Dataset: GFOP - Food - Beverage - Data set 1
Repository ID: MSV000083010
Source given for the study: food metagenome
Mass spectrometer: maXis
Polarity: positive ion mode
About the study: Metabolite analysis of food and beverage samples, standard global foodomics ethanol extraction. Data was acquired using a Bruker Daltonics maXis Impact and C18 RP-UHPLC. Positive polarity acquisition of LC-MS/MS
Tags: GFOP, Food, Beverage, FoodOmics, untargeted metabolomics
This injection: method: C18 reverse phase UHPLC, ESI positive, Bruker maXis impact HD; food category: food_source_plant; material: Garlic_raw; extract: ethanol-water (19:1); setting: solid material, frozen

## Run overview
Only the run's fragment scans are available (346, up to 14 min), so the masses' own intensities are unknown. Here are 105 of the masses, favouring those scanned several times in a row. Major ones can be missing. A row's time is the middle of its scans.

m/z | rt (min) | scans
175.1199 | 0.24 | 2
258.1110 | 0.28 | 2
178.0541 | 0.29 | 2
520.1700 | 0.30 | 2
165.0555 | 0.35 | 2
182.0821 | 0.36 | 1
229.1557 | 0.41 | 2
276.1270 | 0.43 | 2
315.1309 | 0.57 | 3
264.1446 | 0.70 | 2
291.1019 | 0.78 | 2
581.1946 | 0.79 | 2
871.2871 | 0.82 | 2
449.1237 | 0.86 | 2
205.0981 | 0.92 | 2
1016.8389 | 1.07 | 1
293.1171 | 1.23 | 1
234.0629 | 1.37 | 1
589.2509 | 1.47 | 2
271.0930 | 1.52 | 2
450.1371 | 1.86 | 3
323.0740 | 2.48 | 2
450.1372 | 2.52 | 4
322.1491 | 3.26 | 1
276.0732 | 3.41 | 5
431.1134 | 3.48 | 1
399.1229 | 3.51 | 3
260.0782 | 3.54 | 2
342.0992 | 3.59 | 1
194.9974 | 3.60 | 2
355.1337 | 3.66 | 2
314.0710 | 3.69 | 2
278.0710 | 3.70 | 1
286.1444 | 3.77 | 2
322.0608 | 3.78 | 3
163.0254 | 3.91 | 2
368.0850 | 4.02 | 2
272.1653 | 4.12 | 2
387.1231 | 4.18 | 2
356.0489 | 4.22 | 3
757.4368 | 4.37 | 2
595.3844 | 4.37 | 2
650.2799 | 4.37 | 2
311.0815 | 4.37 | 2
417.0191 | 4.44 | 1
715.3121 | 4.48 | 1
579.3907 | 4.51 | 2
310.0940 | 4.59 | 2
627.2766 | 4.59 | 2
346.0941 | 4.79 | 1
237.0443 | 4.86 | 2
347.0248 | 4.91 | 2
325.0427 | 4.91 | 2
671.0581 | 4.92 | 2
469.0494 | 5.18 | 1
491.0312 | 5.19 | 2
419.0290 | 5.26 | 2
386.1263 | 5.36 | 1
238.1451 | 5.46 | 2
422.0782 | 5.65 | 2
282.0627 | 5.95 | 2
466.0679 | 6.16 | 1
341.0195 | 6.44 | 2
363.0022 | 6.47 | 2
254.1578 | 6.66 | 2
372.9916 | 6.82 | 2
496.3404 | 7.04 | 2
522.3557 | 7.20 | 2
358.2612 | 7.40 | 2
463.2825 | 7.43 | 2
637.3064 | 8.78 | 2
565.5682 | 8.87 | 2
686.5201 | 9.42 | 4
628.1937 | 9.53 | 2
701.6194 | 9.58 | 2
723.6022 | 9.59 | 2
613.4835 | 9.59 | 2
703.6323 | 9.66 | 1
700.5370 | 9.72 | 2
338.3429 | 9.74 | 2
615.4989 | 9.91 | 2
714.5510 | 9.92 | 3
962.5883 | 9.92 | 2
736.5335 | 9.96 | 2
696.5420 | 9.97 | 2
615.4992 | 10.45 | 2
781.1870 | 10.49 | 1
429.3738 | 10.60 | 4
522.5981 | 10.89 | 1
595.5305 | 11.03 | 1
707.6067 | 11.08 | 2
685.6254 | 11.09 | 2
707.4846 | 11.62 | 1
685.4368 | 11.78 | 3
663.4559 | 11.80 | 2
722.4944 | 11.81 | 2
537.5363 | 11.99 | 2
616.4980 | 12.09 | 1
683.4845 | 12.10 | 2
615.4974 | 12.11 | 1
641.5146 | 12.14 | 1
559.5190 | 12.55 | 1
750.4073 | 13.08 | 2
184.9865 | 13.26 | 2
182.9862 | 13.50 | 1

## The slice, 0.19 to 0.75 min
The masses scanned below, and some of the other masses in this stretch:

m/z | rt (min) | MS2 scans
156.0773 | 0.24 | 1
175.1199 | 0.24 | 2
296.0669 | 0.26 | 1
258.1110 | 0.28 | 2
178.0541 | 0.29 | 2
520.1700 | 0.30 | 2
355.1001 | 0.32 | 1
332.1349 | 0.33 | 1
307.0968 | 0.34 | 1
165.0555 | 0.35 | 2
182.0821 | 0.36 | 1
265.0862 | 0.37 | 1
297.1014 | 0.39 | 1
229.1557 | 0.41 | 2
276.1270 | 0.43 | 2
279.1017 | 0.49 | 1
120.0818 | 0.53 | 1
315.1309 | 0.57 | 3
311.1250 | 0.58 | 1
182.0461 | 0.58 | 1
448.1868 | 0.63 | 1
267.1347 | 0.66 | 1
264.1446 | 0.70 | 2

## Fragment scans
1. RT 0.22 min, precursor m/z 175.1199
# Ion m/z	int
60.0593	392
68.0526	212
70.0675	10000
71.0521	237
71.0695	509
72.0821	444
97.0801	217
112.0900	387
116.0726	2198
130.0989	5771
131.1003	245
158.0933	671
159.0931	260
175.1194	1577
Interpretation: The ion is C6H15N4O2+. This scan alone may not settle the call. Some main peaks are unassigned, so the spectrum may be mixed.

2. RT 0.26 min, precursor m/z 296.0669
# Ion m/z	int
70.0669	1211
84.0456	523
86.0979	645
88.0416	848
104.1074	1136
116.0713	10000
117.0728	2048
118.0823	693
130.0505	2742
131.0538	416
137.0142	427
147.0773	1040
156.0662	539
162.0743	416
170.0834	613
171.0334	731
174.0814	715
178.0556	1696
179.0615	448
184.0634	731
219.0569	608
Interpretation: [M+K]+ of C8H20NO6P, probably Glycero-3-phosphocholine, C[N+](C)(C)CCOP(=O)([O-])OCC(O)CO.
Structure candidates for C8H20NO6P [M+K]+, most likely first:
  82% Glycero-3-phosphocholine, C[N+](C)(C)CCOP(=O)([O-])OCC(O)CO
  18% other
Peak formulas, by exact mass:
  84.0456: C4H6NO+
  86.0979: C5H12N+
  104.1074: C5H14NO+ choline
  116.0713: C5H10NO2+
  130.0505: C5H8NO3+
  156.0662: C7H10NO3+
  170.0834: C8H12NO3+
  219.0569: C7H17KO3P+ (CH3NO3 lost)

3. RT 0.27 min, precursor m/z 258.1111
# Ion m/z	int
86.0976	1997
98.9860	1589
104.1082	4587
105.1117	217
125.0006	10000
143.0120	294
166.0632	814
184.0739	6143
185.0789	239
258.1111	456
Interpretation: Comes out with scan 2, and the two masses fit one molecule, C8H20NO6P, as [M+K]+ there and [M+H]+ here. Neutral formula C8H20NO6P ([M+H]+); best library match Glycero-3-phosphocholine, SMILES O=P([O-])(OCC[N+](C)(C)C)OCC(O)CO. Compound class: Lipids and lipid-like molecules > Glycerophospholipids.
Peak formulas, by exact mass:
  86.0976: C5H12N+
  98.9860: H4O4P+
  104.1082: C5H14NO+ choline
  125.0006: C2H6O4P+
  166.0632: C5H13NO3P+ (*P(=O)([O-])OCC[N+](C)(C)C)
  184.0739: C5H15NO4P+ phosphocholine head group
  258.1111: C8H21NO6P+ precursor

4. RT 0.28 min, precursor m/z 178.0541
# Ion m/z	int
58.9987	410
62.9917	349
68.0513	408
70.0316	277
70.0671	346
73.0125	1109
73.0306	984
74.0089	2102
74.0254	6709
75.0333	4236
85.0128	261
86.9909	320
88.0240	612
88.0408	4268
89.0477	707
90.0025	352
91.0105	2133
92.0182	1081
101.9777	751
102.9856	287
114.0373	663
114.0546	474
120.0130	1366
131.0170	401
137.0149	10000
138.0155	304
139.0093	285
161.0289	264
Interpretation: Likely formula C6H11NO3S ([M+H]+, ion C6H12NO3S+). Class: Carboxylic acids and derivatives. This scan alone may not settle the call.
Structure candidates for C6H11NO3S [M+H]+, most likely first:
  47% S-(1-Propenyl)-cysteine sulfoxide, CC=C[S+]([O-])CC(N)C(=O)O
  53% other
Peak formulas, by exact mass:
  88.0408: C3H6NO2+ (C3H6OS lost)
  92.0182: C2H6NOS+ (C4H6O2 lost)
  114.0373: C5H8NS+ (CH2O2 + H2O lost)
  114.0546: C5H8NO2+ (CH4OS lost)
  120.0130: C3H6NO2S+ (C3H6O lost)
  131.0170: C5H7O2S+ (CH5NO lost)

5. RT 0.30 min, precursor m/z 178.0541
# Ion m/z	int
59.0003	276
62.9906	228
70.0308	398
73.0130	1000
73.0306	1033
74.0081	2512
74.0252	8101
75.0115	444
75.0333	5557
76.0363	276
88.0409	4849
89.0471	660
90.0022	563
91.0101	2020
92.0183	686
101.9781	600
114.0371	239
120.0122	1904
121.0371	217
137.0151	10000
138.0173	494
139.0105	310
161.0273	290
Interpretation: [M+H]+ of C6H11NO3S; best candidate, uncertain: 2-amino-3-prop-2-enylsulfinylpropanoic acid, C=CC[S+]([O-])CC(N)C(=O)O. Class: Carboxylic acids and derivatives.
Structure candidates for C6H11NO3S [M+H]+, most likely first:
  61% 2-amino-3-prop-2-enylsulfinylpropanoic acid, C=CC[S+]([O-])CC(N)C(=O)O
  39% other
Peak formulas, by exact mass:
  74.0252: C2H4NO2+
  88.0409: C3H6NO2+ (C3H6OS lost)
  90.0022: C2H4NOS+ (C4H8O2 lost)
  120.0122: C3H6NO2S+ (C3H6O lost)

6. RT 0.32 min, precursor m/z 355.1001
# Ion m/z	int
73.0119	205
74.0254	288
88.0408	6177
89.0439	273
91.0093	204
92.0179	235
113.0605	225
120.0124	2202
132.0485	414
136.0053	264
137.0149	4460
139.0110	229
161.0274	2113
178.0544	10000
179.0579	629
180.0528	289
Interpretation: Elutes with scan 5, and together they fit one molecule, C6H11NO3S, as [M+H]+ there and [2M+H]+ here. [2M+H]+ of C6H11NO3S; best candidate, uncertain: 2-amino-3-prop-2-enylsulfinylpropanoic acid, C=CC[S+]([O-])CC(N)C(=O)O. Class: Carboxylic acids and derivatives. This ion alone may not settle the call.
Peak formulas, by exact mass:
  88.0408: C3H6NO2+
  120.0124: C3H6NO2S+
  132.0485: C5H10NOS+
  161.0274: C6H9O3S+
  178.0544: C6H12NO3S+

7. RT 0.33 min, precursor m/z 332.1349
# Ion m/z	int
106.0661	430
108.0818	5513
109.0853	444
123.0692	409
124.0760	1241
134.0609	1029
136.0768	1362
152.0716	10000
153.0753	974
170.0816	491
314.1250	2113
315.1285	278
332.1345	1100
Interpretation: Tentatively Pyridoxine + O-Hex, Cc1ncc(COC2OC(CO)C(O)C(O)C2O)c(CO)c1O or a related isomer (C14H21NO8, [M+H]+). Class: Pyridines and derivatives.
Structure candidates for C14H21NO8 [M+H]+, most likely first:
  24% Pyridoxine + O-Hex, Cc1ncc(COC2OC(CO)C(O)C(O)C2O)c(CO)c1O
  6% Cc1ncc(COCC2OC(O)C(O)C(O)C2O)c(CO)c1O
  4% Cc1ncc(COC2(CO)OC(CO)C(O)C2O)c(CO)c1O
  66% other
Peak formulas, by exact mass:
  106.0661: C7H8N+
  108.0818: C7H10N+
  124.0760: C7H10NO+
  134.0609: C8H8NO+
  136.0768: C8H10NO+
  152.0716: C8H10NO2+
  170.0816: C8H12NO3+
  314.1250: C14H20NO7+ (H2O lost)
  332.1345: C14H22NO8+ precursor

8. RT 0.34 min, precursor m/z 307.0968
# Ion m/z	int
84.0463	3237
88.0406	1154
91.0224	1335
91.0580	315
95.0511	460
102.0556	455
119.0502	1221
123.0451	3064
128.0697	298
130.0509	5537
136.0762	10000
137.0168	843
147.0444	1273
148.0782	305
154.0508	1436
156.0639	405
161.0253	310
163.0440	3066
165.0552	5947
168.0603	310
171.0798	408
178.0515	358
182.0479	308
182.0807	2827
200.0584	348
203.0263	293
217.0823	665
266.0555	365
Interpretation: Likely formula C11H18N2O6S ([M+H]+, ion C11H19N2O6S+). Class: Carboxylic acids and derivatives.
Structure candidates for C11H18N2O6S [M+H]+, most likely first:
  9% C=CC[S+]([O-])CC(NC(=O)CCC(N)C(=O)O)C(=O)O
  7% Glutamyl-S-(C3H5)-Cysteine sulfoxide, CC=C[S+]([O-])CC(NC(=O)CCC(N)C(=O)O)C(=O)O
  84% other
Peak formulas, by exact mass:
  88.0406: C3H6NO2+
  91.0224: C3H7OS+
  102.0556: C4H8NO2+
  119.0502: C8H7O+
  123.0451: C7H7O2+
  130.0509: C5H8NO3+
  136.0762: C8H10NO+
  137.0168: C6H5N2S+
  147.0444: C9H7O2+
  154.0508: C7H8NO3+
  163.0440: C6H11O3S+
  165.0552: C9H9O3+
  217.0823: C8H13N2O5+ (C3H6OS lost)

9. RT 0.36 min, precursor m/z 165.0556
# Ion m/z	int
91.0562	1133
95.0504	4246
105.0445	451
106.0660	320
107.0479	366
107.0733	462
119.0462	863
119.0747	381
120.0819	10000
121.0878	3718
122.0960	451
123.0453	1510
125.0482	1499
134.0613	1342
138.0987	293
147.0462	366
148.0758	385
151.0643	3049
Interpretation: Mass differences fit C2H2O to 123.0453, C2H2O3 to 91.0562. By mass alone: 123.0453 C7H7O2+, 95.0504 C6H7O+.

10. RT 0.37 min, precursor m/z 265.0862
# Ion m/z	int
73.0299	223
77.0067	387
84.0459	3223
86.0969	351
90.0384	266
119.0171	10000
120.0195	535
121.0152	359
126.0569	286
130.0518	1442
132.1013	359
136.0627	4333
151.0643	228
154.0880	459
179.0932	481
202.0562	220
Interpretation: [M+H]+ of C9H16N2O5S; best candidate, uncertain: Glutamyl-S-methylcysteine, CSCC(NC(=O)CCC(N)C(=O)O)C(=O)O. Class: Carboxylic acids and derivatives.
Structure candidates for C9H16N2O5S [M+H]+, most likely first:
  70% Glutamyl-S-methylcysteine, CSCC(NC(=O)CCC(N)C(=O)O)C(=O)O
  30% other
Peak formulas, by exact mass:
  84.0459: C4H6NO+
  119.0171: C4H7O2S+
  130.0518: C5H8NO3+
  154.0880: C8H12NO2+
  179.0932: C7H15O5+ (C2H2N2S lost)

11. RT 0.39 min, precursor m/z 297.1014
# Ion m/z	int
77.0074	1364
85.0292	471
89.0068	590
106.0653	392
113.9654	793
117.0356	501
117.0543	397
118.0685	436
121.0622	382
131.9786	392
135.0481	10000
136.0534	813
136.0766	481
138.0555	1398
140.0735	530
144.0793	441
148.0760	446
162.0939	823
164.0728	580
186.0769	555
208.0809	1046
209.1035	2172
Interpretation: Formula candidates: C12H17N4O3S+, score 0.09. Mass differences fit C6H10O5 to 135.0481.

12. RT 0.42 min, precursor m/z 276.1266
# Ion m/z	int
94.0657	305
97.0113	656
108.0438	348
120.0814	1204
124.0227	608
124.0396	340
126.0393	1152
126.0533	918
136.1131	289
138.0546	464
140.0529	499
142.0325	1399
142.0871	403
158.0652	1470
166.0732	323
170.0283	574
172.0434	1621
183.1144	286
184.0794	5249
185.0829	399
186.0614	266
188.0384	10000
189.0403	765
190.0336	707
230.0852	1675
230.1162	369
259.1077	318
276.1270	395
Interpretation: Formula candidates: C12H22NO4S+, score 0.42. Mass differences fit C2H6O to 230.0852. By mass alone: 120.0814 C8H10N+.

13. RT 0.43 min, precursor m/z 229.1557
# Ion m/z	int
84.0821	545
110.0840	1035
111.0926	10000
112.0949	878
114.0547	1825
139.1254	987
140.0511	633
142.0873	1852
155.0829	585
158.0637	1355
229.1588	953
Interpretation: [M]+ of C11H21N2O3; best candidate, uncertain: Tmap, CC(C(=O)N1CCCC1C(=O)[O-])[N+](C)(C)C. This scan alone may not settle the call.
Structure candidates for C11H20N2O3 [M]+, most likely first:
  63% Tmap, CC(C(=O)N1CCCC1C(=O)[O-])[N+](C)(C)C
  37% other
Peak formulas, by exact mass:
  84.0821: C5H10N+
  111.0926: C6H11N2+
  114.0547: C5H8NO2+
  142.0873: C7H12NO2+ (C4H9NO lost)
  155.0829: C7H11N2O2+ (C4H10O lost)
  229.1588: C11H21N2O3+ precursor

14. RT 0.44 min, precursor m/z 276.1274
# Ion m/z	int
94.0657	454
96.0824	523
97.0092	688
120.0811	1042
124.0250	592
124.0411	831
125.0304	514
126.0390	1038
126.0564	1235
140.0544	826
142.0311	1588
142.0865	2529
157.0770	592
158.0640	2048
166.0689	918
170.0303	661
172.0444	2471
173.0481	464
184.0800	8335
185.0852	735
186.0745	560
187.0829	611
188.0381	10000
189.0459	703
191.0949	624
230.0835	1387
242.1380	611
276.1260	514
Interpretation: Formula candidates: C12H22NO4S+, score 0.55. If right, neutral C12H21NO4S, [M+H]+. Assuming C12H22NO4S+: peaks explained: 188.0381 C7H10NO3S+, 184.0800 C9H14NOS+, 172.0444 C7H10NO2S+, 166.0689 C9H12NS+, 158.0640 C7H12NOS+, 142.0865 C7H12NO2+, 140.0544 C7H10NS+, 126.0564 C6H8NO2+, 126.0390 C6H8NS+, 124.0411 C6H6NO2+, 120.0811 C8H10N+, 96.0824 C6H10N+, 94.0657 C6H8N+.

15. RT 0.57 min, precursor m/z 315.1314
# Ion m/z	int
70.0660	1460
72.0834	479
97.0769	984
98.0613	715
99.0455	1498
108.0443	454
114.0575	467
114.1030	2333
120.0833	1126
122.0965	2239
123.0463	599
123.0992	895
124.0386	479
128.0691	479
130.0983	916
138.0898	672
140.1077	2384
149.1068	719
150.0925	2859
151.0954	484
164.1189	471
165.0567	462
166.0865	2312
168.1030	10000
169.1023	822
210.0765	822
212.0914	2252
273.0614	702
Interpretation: Formula candidates: C12H19N4O6+, score 0.08. By mass alone: 99.0455 C5H7O2+, 98.0613 C5H8NO+, 97.0769 C5H9N2+, 70.0660 C4H8N+.

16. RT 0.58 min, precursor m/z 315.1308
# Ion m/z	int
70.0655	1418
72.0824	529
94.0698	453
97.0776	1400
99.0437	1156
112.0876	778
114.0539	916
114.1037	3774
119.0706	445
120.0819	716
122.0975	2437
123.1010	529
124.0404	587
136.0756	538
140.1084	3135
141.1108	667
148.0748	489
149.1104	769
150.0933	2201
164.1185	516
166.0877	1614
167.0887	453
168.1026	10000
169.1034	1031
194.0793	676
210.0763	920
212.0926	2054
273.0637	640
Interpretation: Formula candidates: C12H19N4O6+, score 0.15. By mass alone: 150.0933 C9H12NO+, 140.1084 C8H14NO+, 122.0975 C8H12N+, 120.0819 C8H10N+, 97.0776 C5H9N2+, 72.0824 C4H10N+, 70.0655 C4H8N+.

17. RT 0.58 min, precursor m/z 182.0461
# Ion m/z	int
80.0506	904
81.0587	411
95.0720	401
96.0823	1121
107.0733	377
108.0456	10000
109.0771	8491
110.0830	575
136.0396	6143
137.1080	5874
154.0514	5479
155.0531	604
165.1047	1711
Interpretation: Likely formula C8H7NO4 ([M+H]+, ion C8H8NO4+).
Structure candidates for C8H7NO4 [M+H]+, most likely first:
  13% 4-methylpyridine-2,6-dicarboxylic acid, Cc1cc(C(=O)O)nc(C(=O)O)c1
  87% other
Peak formulas, by exact mass:
  80.0506: C5H6N+
  108.0456: C6H6NO+ (C2H2O3 lost)
  136.0396: C7H6NO2+ (CH2O2 lost)
  154.0514: C7H8NO3+ (CO lost)

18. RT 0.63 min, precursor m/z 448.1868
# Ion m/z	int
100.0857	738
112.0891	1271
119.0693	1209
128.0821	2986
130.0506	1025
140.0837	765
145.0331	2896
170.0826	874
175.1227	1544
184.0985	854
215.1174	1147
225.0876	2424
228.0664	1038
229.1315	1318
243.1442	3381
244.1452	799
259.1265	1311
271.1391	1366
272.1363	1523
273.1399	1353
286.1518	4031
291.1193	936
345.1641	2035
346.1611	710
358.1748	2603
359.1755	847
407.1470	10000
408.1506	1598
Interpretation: By mass alone: 130.0506 C5H8NO3+, 128.0821 C5H10N3O+.

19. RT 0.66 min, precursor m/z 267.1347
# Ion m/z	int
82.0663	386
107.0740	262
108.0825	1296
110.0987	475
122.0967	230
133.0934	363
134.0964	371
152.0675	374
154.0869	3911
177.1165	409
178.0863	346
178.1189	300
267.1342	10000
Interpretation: Formula candidates: C13H19N2O4+, score 0.70. If right, neutral C13H18N2O4, [M+H]+. Assuming C13H19N2O4+: fragment formulas: 178.0863 C10H12NO2+, 154.0869 C8H12NO2+, 134.0964 C9H12N+, 122.0967 C8H12N+, 108.0825 C7H10N+, 82.0663 C5H8N+.

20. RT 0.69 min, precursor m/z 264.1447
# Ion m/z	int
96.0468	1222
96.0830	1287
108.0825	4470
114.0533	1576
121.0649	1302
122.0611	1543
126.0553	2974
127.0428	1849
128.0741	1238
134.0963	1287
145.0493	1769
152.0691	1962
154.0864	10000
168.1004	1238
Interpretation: Formula candidates: C11H22NO6+, score 0.72. Assuming C11H22NO6+: peaks explained: 154.0864 C8H12NO2+, 145.0493 C6H9O4+, 134.0963 C9H12N+, 126.0553 C6H8NO2+, 122.0611 C7H8NO+, 121.0649 C8H9O+, 108.0825 C7H10N+.

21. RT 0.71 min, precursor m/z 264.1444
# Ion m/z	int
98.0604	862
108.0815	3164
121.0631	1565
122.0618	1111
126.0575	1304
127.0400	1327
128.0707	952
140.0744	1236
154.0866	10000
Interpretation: Formula candidates: C11H22NO6+, score 0.60. Assuming C11H22NO6+: assigned product ions: 154.0866 C8H12NO2+, 128.0707 C6H10NO2+, 127.0400 C6H7O3+, 122.0618 C7H8NO+, 108.0815 C7H10N+, 98.0604 C5H8NO+.

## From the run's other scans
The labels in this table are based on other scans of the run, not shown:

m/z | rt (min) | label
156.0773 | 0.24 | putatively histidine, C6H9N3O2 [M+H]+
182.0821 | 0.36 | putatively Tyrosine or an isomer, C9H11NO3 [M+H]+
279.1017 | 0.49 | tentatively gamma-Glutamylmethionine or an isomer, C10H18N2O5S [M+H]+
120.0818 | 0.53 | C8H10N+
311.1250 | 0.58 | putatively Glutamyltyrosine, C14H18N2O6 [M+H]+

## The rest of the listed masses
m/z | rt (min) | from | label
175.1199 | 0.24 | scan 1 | probably C6H15N4O2+ (the spectrum may be mixed)
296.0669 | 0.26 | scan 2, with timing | probably [M+K]+ of the molecule that gives 258.1110 (putatively Glycero-3-phosphocholine)
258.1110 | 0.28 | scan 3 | putatively Glycero-3-phosphocholine, C8H20NO6P [M+H]+
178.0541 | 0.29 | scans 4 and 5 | tentatively 2-amino-3-prop-2-enylsulfinylpropanoic acid, C6H11NO3S [M+H]+
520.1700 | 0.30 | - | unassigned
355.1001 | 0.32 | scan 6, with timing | probably [2M+H]+ of the molecule that gives 178.0541 (tentatively 2-amino-3-prop-2-enylsulfinylpropanoic acid)
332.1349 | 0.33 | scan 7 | tentatively Pyridoxine + O-Hex or an isomer, C14H21NO8 [M+H]+
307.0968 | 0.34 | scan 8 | probably C11H18N2O6S [M+H]+
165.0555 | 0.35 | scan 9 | unassigned
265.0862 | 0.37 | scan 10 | tentatively Glutamyl-S-methylcysteine, C9H16N2O5S [M+H]+
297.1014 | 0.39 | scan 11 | unassigned
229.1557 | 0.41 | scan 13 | tentatively Tmap, C11H21N2O3 [M]+
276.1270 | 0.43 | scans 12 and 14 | unassigned
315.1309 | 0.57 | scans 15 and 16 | unassigned
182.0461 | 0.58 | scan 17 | probably C8H7NO4 [M+H]+
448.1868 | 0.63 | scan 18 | unassigned
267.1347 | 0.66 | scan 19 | unassigned
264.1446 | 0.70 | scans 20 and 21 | unassigned

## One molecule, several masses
- At 0.28 min, 2 masses probably come from one molecule, putatively Glycero-3-phosphocholine (C8H20NO6P): 258.1110 [M+H]+ and 296.0669 [M+K]+.
- At 0.29 min, 2 masses probably come from one molecule, tentatively 2-amino-3-prop-2-enylsulfinylpropanoic acid (C6H11NO3S): 178.0541 [M+H]+ and 355.1001 [2M+H]+.